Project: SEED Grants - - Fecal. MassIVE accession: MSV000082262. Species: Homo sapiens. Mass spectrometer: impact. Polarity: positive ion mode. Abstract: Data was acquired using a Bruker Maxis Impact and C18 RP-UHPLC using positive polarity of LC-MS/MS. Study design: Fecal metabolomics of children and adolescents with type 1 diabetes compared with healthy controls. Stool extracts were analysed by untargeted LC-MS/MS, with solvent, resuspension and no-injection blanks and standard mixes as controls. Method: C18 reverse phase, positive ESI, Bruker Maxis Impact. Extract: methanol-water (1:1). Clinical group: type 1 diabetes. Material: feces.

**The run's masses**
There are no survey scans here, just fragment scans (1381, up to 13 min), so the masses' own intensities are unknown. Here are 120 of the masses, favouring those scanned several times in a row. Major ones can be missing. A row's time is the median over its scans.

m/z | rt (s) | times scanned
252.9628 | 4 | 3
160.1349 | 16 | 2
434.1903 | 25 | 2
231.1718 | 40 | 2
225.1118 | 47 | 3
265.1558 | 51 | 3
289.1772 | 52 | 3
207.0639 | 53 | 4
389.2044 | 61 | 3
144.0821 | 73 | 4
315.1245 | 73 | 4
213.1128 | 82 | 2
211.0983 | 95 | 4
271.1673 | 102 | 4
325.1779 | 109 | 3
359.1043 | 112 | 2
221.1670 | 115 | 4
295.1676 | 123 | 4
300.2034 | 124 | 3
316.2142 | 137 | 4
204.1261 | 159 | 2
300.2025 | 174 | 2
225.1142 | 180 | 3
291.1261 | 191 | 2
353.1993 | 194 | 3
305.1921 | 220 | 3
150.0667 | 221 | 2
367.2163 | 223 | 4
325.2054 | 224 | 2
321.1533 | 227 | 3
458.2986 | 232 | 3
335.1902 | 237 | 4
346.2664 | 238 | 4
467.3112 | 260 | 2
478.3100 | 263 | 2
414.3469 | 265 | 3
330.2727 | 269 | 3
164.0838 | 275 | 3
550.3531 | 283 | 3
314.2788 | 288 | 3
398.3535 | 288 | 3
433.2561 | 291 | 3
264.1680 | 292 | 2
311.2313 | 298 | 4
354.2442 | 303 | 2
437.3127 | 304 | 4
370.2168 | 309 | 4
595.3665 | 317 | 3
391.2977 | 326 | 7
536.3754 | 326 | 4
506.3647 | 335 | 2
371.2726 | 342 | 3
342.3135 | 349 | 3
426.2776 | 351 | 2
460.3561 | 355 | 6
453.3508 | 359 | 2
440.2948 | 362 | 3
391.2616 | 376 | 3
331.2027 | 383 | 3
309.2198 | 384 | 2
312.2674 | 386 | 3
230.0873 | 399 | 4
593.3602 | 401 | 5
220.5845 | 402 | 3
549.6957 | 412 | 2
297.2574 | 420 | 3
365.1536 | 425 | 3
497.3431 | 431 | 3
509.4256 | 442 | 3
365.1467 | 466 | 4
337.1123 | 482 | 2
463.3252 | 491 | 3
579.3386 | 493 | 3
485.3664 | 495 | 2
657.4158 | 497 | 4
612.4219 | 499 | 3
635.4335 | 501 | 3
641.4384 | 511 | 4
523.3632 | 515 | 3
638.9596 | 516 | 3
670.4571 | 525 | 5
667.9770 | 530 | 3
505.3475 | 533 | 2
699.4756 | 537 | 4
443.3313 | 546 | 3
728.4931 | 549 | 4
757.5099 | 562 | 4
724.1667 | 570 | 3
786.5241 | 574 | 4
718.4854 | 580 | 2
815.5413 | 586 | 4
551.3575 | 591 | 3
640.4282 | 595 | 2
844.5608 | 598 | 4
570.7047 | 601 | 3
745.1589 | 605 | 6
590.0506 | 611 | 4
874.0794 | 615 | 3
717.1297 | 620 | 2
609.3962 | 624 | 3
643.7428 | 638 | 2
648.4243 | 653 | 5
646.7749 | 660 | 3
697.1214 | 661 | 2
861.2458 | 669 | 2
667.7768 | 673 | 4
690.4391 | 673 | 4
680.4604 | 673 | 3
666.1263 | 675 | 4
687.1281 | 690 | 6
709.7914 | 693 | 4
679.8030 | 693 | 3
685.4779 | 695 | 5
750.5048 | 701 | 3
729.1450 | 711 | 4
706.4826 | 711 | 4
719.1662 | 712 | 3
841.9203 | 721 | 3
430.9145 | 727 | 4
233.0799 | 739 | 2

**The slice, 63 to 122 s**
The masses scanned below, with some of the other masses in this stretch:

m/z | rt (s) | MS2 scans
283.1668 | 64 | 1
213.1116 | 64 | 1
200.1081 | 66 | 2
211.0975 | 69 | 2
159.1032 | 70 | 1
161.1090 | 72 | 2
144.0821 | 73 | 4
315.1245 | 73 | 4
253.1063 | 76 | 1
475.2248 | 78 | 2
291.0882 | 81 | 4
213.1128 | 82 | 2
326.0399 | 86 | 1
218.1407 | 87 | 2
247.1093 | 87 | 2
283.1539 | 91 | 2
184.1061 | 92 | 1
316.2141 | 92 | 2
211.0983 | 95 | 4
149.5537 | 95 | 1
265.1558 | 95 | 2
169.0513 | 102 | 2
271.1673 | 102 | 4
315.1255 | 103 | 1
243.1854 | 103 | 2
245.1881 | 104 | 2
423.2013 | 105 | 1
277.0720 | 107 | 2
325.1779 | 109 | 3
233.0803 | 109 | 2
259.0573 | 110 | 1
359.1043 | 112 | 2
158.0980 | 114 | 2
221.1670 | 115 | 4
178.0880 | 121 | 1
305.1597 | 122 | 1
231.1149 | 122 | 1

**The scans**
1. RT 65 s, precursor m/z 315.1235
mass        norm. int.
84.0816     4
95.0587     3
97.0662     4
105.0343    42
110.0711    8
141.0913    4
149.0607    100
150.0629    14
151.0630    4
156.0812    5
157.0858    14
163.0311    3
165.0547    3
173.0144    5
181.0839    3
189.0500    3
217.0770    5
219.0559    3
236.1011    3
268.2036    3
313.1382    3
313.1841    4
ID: [M+H]+ of C18H18O5, probably Diethylene glycol dibenzoate, O=C(OCCOCCOC(=O)c1ccccc1)c1ccccc1. This scan alone may not settle the call.
Assigned peaks: m/z 105.0343 C7H5O+ benzoyl; m/z 141.0913 C8H13O2+; m/z 149.0607 C9H9O2+; m/z 157.0858 C8H13O3+
Chance of each structure for C18H18O5 [M+H]+: Diethylene glycol dibenzoate, O=C(OCCOCCOC(=O)c1ccccc1)c1ccccc1 (0.72); something else (0.28)

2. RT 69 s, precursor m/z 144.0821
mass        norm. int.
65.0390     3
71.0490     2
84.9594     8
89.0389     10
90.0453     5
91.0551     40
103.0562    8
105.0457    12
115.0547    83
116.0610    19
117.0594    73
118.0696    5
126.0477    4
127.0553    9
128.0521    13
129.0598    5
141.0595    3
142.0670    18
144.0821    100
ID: Composition C10H10N+; not identified further. Likely class: Indoles and derivatives.
Assigned peaks: m/z 89.0389 C7H5+ (loss of C3H5N); m/z 91.0551 C7H7+ (loss of C3H3N); m/z 103.0562 C8H7+ (loss of C2H3N); m/z 115.0547 C9H7+ (loss of CH3N); m/z 127.0553 C10H7+ (loss of NH3); m/z 128.0521 C9H6N+ (loss of CH4); m/z 144.0821 C10H10N+ precursor

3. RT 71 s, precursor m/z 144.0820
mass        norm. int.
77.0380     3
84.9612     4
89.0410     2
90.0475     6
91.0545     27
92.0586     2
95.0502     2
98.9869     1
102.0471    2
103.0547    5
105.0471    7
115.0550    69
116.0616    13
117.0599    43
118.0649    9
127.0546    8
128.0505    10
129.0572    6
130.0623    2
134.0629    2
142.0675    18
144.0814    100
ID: Composition C10H10N+; not identified further. Likely class: Indoles and derivatives.
Assigned peaks: m/z 77.0380 C6H5+ (loss of C4H5N); m/z 91.0545 C7H7+ (loss of C3H3N); m/z 103.0547 C8H7+ (loss of C2H3N); m/z 115.0550 C9H7+ (loss of CH3N); m/z 127.0546 C10H7+ (loss of NH3); m/z 128.0505 C9H6N+ (loss of CH4); m/z 144.0814 C10H10N+ precursor

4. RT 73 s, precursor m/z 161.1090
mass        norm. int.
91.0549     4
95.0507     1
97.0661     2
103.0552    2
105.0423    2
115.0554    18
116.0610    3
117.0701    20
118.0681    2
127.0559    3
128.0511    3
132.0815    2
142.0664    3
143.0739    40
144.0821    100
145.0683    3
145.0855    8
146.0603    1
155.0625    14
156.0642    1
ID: [M+H]+ of C10H12N2, probably Tryptamine, NCCc1c[nH]c2ccccc12. Likely class: Indoles and derivatives.
Assigned peaks: m/z 91.0549 C7H7+ (loss of C3H6N2); m/z 115.0554 C9H7+ (loss of CH6N2); m/z 117.0701 C9H9+ (loss of CH4N2); m/z 144.0821 C10H10N+ (loss of NH3)
Chance of each structure for C10H12N2 [M+H]+: Tryptamine, NCCc1c[nH]c2ccccc12 (0.83); something else (0.17)

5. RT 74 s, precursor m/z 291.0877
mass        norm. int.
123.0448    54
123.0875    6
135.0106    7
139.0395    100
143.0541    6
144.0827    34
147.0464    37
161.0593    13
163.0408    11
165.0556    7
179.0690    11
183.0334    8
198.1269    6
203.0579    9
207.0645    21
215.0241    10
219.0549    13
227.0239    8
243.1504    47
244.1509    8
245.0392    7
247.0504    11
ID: Tentatively epicatechin, Oc1cc(O)c2c(c1)OC(c1ccc(O)c(O)c1)C(O)C2 (C15H14O6, [M+H]+). Likely class: Flavonoids.
Assigned peaks: m/z 123.0448 C7H7O2+; m/z 139.0395 C7H7O3+; m/z 147.0464 C9H7O2+; m/z 161.0593 C10H9O2+; m/z 163.0408 C9H7O3+; m/z 165.0556 C9H9O3+; m/z 203.0579 C8H11O6+ (loss of C7H4)
Chance of each structure for C15H14O6 [M+H]+: epicatechin, Oc1cc(O)c2c(c1)OC(c1ccc(O)c(O)c1)C(O)C2 (0.56); 3`,4,4`,5,7-Pentahydroxyflavan, Oc1cc(O)c2c(c1)OC(c1ccc(O)c(O)c1)CC2O (0.05); something else (0.39)

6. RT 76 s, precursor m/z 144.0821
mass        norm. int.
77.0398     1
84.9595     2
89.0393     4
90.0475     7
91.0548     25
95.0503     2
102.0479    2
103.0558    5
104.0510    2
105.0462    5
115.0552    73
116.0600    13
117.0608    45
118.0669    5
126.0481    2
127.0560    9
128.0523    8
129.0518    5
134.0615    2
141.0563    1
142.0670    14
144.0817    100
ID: Elutes with scan 4, and the two masses fit one molecule, C10H12N2, as [M+H]+ there and [M+H-NH3]+ here. The ion is then C10H10N+.
Assigned peaks: m/z 89.0393 C7H5+ (loss of C3H5N); m/z 91.0548 C7H7+ (loss of C3H3N); m/z 103.0558 C8H7+ (loss of C2H3N); m/z 115.0552 C9H7+ (loss of CH3N); m/z 127.0560 C10H7+ (loss of NH3); m/z 128.0523 C9H6N+ (loss of CH4); m/z 144.0817 C10H10N+ precursor

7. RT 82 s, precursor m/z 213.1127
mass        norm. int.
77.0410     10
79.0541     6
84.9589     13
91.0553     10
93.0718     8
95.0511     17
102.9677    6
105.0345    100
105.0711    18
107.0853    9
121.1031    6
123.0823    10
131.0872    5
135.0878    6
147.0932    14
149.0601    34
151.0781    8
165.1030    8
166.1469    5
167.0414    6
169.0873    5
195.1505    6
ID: Tentative composition C11H17O4+.
Assigned peaks: m/z 77.0410 C6H5+; m/z 79.0541 C6H7+; m/z 91.0553 C7H7+; m/z 93.0718 C7H9+; m/z 95.0511 C6H7O+; m/z 105.0345 C7H5O+; m/z 105.0711 C8H9+; m/z 107.0853 C8H11+; m/z 121.1031 C9H13+ (loss of C2H4O4); m/z 123.0823 C8H11O+ (loss of C3H6O3); m/z 131.0872 C10H11+; m/z 149.0601 C9H9O2+; m/z 151.0781 C9H11O2+ (loss of C2H6O2); m/z 169.0873 C9H13O3+ (loss of C2H4O)

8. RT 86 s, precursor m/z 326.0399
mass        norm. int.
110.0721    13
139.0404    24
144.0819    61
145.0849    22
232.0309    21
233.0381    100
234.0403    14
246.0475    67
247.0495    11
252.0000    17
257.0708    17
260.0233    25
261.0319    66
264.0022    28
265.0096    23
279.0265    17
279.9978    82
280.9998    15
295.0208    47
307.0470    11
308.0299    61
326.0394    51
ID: [M+H]+ of C11H11N5O3S2, probably Urothion, CSc1c(C(O)CO)sc2nc3nc(N)[nH]c(=O)c3nc12.
Assigned peaks: m/z 110.0721 C5H8N3+; m/z 139.0404 C7H7O3+; m/z 232.0309 C9H6N5OS+ (loss of C2H6O2S); m/z 260.0233 C10H6N5O2S+; m/z 264.0022 C9H6N5OS2+ (loss of C2H6O2); m/z 279.9978 C9H6N5O2S2+ (loss of C2H6O); m/z 308.0299 C11H10N5O2S2+ (loss of H2O); m/z 326.0394 C11H12N5O3S2+ precursor
Chance of each structure for C11H11N5O3S2 [M+H]+: Urothion, CSc1c(C(O)CO)sc2nc3nc(N)[nH]c(=O)c3nc12 (0.76); something else (0.24)

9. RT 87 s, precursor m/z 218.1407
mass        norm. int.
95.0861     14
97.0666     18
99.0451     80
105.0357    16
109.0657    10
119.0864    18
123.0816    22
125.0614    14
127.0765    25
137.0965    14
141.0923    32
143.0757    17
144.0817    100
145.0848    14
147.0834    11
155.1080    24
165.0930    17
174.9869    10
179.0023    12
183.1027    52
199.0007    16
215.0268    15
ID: Likely formula C10H16O4 ([M+NH4]+, ion C10H20NO4+).
Assigned peaks: m/z 95.0861 C7H11+; m/z 97.0666 C6H9O+; m/z 99.0451 C5H7O2+; m/z 105.0357 C7H5O+; m/z 109.0657 C7H9O+; m/z 119.0864 C9H11+; m/z 123.0816 C8H11O+; m/z 125.0614 C7H9O2+; m/z 127.0765 C7H11O2+ (loss of C3H9NO2); m/z 137.0965 C9H13O+; m/z 141.0923 C8H13O2+ (loss of C2H7NO2); m/z 147.0834 C10H11O+; m/z 155.1080 C9H15O2+ (loss of CH5NO2); m/z 165.0930 C10H13O2+ (loss of 2 H2O + NH3); m/z 183.1027 C10H15O3+ (loss of H2O + NH3)
Chance of each structure for C10H16O4 [M+NH4]+: 6,9-dioxo-decanoic acid, CC(=O)CCC(=O)CCCCC(=O)O (0.32); 4-acetyl-4-hydroxyoctane-2,7-dione, CC(=O)CCC(O)(CC(C)=O)C(C)=O (0.03); something else (0.65)

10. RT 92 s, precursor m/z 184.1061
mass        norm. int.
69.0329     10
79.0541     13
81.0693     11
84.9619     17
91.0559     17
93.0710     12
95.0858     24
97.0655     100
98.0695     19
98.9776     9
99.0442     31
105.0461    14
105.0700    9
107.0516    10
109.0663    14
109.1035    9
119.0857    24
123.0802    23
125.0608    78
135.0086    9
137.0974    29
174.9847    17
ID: By mass alone: 109.1035 C8H13+. Formula: undetermined. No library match.

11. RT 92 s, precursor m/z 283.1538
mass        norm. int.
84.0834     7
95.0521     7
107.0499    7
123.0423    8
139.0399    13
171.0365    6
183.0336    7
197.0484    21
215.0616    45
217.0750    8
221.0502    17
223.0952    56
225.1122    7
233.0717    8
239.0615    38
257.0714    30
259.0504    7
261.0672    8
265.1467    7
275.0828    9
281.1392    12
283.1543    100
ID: Tentative composition C13H24NaO5+.

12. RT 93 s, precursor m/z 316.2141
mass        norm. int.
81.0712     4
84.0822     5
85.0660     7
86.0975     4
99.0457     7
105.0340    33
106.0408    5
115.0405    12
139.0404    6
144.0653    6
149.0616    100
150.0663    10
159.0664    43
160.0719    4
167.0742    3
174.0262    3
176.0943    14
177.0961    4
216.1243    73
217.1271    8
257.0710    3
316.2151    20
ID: [M+H]+ of C16H29NO5; a weak lead is COC(=O)CCC(=O)OCCN1C(C)(C)CC(O)CC1(C)C or something close to it.
Assigned peaks: m/z 81.0712 C6H9+; m/z 84.0822 C5H10N+; m/z 85.0660 C5H9O+; m/z 86.0975 C5H12N+; m/z 99.0457 C5H7O2+; m/z 105.0340 C7H5O+; m/z 115.0405 C5H7O3+; m/z 139.0404 C7H7O3+; m/z 144.0653 C6H10NO3+; m/z 149.0616 C9H9O2+; m/z 159.0664 C7H11O4+; m/z 176.0943 C7H14NO4+; m/z 216.1243 C10H18NO4+; m/z 316.2151 C16H30NO5+ precursor
Chance of each structure for C16H29NO5 [M+H]+: COC(=O)CCC(=O)OCCN1C(C)(C)CC(O)CC1(C)C (0.41); C=C(CC(=O)OC)OOCCN1C(C)(C)CC(O)CC1(C)C (0.07); COC(=O)CCC(=O)OCCN1C(C)(C)CCC(O)C1(C)C (0.05); something else (0.47)

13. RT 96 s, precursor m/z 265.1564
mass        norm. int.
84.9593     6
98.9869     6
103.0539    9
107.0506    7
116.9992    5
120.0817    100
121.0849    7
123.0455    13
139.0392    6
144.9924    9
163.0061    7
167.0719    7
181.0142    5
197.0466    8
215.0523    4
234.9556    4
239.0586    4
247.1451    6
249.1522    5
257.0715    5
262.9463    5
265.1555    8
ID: Likely formula C14H20N2O3 ([M+H]+, ion C14H21N2O3+). Likely class: Carboxylic acids and derivatives.
Assigned peaks: m/z 103.0539 C8H7+; m/z 107.0506 C7H7O+; m/z 120.0817 C8H10N+; m/z 123.0455 C7H7O2+; m/z 139.0392 C7H7O3+; m/z 167.0719 C9H11O3+ (loss of C5H10N2); m/z 247.1451 C14H19N2O2+ (loss of H2O); m/z 265.1555 C14H21N2O3+ precursor

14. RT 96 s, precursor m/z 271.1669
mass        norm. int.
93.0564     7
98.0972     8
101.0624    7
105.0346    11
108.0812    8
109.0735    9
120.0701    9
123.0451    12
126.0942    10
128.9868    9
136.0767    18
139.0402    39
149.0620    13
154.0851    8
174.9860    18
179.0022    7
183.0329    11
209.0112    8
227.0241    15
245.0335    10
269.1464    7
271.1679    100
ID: By mass alone: 126.0942 C7H12NO+, 101.0624 C5H9O2+, 98.0972 C6H12N+. Formula: undetermined. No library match.

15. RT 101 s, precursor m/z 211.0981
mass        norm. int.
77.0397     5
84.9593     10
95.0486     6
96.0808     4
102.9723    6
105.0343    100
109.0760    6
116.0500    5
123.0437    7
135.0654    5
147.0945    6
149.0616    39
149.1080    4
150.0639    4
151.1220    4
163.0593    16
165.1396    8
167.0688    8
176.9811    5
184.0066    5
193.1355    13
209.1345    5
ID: Likely formula C11H14O4 ([M+H]+, ion C11H15O4+).
Assigned peaks: m/z 77.0397 C6H5+; m/z 95.0486 C6H7O+; m/z 105.0343 C7H5O+; m/z 123.0437 C7H7O2+ (loss of C4H8O2); m/z 135.0654 C5H11O4+ (loss of C6H4); m/z 149.0616 C9H9O2+ (loss of C2H6O2)
Chance of each structure for C11H14O4 [M+H]+: 2-(2-Hydroxyethoxy)ethyl benzoate, O=C(OCCOCCO)c1ccccc1 (0.14); 2,3-dihydroxybutyl benzoate, CC(O)C(O)COC(=O)c1ccccc1 (0.04); (2-hydroxy-3-methoxypropyl) benzoate, COCC(O)COC(=O)c1ccccc1 (0.04); something else (0.78)

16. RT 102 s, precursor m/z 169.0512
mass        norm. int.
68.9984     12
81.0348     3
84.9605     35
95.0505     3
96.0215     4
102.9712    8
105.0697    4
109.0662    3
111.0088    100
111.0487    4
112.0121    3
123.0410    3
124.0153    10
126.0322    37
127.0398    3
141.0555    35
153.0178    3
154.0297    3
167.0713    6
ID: Tentatively 2,6-Dimethoxyquinone, COC1=CC(=O)C=C(OC)C1=O (C8H8O4, [M+H]+). Likely class: Organooxygen compounds.
Assigned peaks: m/z 68.9984 C3HO2+; m/z 111.0088 C5H3O3+ (loss of C3H6O); m/z 141.0555 C7H9O3+ (loss of CO)
Chance of each structure for C8H8O4 [M+H]+: 2,6-Dimethoxyquinone, COC1=CC(=O)C=C(OC)C1=O (0.59); 2,5-Dimethoxy-1,4-benzoquinone, COC1=CC(=O)C(OC)=CC1=O (0.14); 4,5-dimethoxycyclohexa-3,5-diene-1,2-dione, COC1=CC(=O)C(=O)C=C1OC (0.05); 3,5-dimethoxycyclohexa-3,5-diene-1,2-dione, COC1=CC(=O)C(=O)C(OC)=C1 (0.04); something else (0.18)

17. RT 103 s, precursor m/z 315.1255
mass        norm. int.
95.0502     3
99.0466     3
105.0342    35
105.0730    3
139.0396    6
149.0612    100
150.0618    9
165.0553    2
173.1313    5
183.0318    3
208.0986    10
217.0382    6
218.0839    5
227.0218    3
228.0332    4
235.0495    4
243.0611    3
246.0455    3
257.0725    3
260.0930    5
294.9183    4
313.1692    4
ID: Tentatively Diethylene glycol dibenzoate, O=C(OCCOCCOC(=O)c1ccccc1)c1ccccc1 (C18H18O5, [M+H]+). This scan alone may not settle the call.
Assigned peaks: m/z 105.0342 C7H5O+; m/z 139.0396 C7H7O3+; m/z 149.0612 C9H9O2+
Chance of each structure for C18H18O5 [M+H]+: Diethylene glycol dibenzoate, O=C(OCCOCCOC(=O)c1ccccc1)c1ccccc1 (0.56); something else (0.44)

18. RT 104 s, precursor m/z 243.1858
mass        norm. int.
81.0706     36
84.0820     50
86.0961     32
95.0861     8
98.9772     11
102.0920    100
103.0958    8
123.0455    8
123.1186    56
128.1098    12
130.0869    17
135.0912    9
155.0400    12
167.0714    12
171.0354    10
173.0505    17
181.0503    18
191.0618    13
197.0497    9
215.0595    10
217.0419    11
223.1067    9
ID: By mass alone: 128.1098 C7H14NO+, 123.1186 C9H15+, 86.0961 C5H12N+, 84.0820 C5H10N+. Formula: undetermined. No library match.

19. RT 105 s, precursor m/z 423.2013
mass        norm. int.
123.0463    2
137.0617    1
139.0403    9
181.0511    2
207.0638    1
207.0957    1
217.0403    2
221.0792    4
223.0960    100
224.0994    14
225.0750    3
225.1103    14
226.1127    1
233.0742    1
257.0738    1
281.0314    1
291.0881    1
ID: Tentative composition C20H32NaO8+. Likely class: Macrolides and analogues.
Assigned peaks: m/z 139.0403 C7H7O3+; m/z 221.0792 C10H14NaO4+; m/z 225.1103 C10H18NaO4+

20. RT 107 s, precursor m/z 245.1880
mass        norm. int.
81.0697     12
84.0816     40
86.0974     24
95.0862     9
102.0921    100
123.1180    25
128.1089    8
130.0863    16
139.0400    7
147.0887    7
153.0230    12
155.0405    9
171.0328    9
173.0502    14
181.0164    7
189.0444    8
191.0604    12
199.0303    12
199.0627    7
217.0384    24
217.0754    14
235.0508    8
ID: Likely formula C12H24N2O3 ([M+H]+, ion C12H25N2O3+). Likely class: Carboxylic acids and derivatives. This scan alone may not settle the call.
Assigned peaks: m/z 81.0697 C6H9+; m/z 84.0816 C5H10N+; m/z 86.0974 C5H12N+; m/z 95.0862 C7H11+; m/z 102.0921 C5H12NO+; m/z 123.1180 C9H15+; m/z 128.1089 C7H14NO+; m/z 130.0863 C6H12NO2+
Chance of each structure for C12H24N2O3 [M+H]+: Leucylleucine, CC(C)CC(N)C(=O)NC(CC(C)C)C(=O)O (0.06); H-Leu-Ile-OH, CCC(C)C(NC(=O)C(N)CC(C)C)C(=O)O (0.06); H-Ile-Leu-OH, CCC(C)C(N)C(=O)NC(CC(C)C)C(=O)O (0.03); something else (0.85)

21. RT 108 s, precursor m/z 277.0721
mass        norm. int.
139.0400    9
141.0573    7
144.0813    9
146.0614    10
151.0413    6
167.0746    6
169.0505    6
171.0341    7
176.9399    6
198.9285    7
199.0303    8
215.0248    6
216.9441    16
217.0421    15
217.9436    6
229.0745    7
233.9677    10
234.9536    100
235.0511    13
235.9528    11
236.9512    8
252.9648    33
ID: Reads as inorganic or metal-containing ion. This scan alone may not settle the call.

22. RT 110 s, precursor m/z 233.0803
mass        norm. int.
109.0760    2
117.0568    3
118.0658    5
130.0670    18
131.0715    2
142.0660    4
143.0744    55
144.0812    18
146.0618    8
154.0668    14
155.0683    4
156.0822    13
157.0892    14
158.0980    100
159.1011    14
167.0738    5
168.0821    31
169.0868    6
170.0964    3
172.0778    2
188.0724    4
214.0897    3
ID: Composition C11H14NaO4+; not identified further. This ion alone may not settle the call. Much of the strong signal is not assigned to this ion.

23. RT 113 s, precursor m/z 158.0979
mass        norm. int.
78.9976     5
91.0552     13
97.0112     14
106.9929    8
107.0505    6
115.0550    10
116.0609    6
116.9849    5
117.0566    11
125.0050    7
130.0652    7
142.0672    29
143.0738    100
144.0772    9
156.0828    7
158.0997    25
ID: Likely formula C11H11N ([M+H]+, ion C11H12N+).
Assigned peaks: m/z 91.0552 C7H7+ (loss of C4H5N); m/z 115.0550 C9H7+ (loss of C2H5N); m/z 130.0652 C9H8N+ (loss of C2H4); m/z 142.0672 C10H8N+ (loss of CH4); m/z 158.0997 C11H12N+ precursor

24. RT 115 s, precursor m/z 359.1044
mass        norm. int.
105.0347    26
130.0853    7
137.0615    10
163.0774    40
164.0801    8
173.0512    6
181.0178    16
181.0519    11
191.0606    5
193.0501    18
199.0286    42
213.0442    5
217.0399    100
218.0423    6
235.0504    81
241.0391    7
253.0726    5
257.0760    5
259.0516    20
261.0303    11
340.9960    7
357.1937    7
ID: Tentative formulas, best first: C21H15N2O4+, score 0.21. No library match.

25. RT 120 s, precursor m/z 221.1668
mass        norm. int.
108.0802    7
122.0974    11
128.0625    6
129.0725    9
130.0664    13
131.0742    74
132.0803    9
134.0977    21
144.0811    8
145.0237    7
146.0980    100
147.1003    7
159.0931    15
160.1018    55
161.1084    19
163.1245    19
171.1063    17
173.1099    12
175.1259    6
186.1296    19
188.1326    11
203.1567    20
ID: Tentative composition C13H21N2O+. This scan alone may not settle the call.
Assigned peaks: m/z 108.0802 C7H10N+; m/z 122.0974 C8H12N+ (loss of C5H9NO); m/z 129.0725 C10H9+; m/z 134.0977 C9H12N+ (loss of C4H9NO); m/z 144.0811 C10H10N+; m/z 146.0980 C10H12N+ (loss of C3H9NO); m/z 159.0931 C10H11N2+; m/z 161.1084 C10H13N2+ (loss of C3H8O); m/z 163.1245 C10H15N2+ (loss of C3H6O); m/z 173.1099 C11H13N2+; m/z 175.1259 C11H15N2+ (loss of C2H6O); m/z 186.1296 C13H16N+ (loss of H2O + NH3); m/z 203.1567 C13H19N2+ (loss of H2O)

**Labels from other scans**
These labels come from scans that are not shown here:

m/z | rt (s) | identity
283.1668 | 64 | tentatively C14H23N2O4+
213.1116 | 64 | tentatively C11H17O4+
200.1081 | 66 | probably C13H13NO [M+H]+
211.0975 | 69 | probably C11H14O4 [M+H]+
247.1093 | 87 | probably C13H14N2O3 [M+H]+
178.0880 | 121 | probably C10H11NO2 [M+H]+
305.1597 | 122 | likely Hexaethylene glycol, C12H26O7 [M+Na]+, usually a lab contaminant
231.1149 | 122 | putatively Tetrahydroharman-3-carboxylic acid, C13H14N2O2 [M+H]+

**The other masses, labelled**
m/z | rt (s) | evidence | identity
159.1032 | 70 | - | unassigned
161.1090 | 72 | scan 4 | likely Tryptamine, C10H12N2 [M+H]+
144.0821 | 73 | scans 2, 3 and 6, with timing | probably [M+H-NH3]+ of the molecule that gives 161.1090 (likely Tryptamine)
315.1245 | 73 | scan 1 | likely Diethylene glycol dibenzoate, C18H18O5 [M+H]+, usually a lab contaminant
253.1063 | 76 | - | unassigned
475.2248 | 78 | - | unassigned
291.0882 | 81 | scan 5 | tentatively epicatechin, C15H14O6 [M+H]+
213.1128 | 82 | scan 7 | tentatively C11H17O4+
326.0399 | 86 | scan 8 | likely Urothion, C11H11N5O3S2 [M+H]+
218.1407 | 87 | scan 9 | probably C10H16O4 [M+NH4]+
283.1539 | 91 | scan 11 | tentatively C13H24NaO5+
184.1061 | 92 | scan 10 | unassigned
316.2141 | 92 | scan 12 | tentatively COC(=O)CCC(=O)OCCN1C(C)(C)CC(O)CC1(C)C or an isomer, C16H29NO5 [M+H]+, usually a lab contaminant
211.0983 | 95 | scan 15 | probably C11H14O4 [M+H]+
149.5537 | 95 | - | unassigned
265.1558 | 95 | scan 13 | probably C14H20N2O3 [M+H]+
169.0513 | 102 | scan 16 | tentatively 2,6-Dimethoxyquinone, C8H8O4 [M+H]+
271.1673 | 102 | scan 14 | unassigned
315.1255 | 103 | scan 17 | tentatively Diethylene glycol dibenzoate, C18H18O5 [M+H]+, usually a lab contaminant
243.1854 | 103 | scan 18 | unassigned
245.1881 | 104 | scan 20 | probably C12H24N2O3 [M+H]+
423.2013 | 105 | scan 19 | tentatively C20H32NaO8+
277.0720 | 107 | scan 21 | probably an inorganic or metal-containing ion
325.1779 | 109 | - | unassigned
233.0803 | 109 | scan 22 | probably C11H14NaO4+ (the spectrum may be mixed)
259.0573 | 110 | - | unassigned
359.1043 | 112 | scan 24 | unassigned
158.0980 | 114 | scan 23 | probably C11H11N [M+H]+
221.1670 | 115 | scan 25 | tentatively C13H21N2O+

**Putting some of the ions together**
- At 72 s, 2 masses probably come from one molecule, likely Tryptamine (C10H12N2): 161.1090 [M+H]+ and 144.0821 [M+H-NH3]+.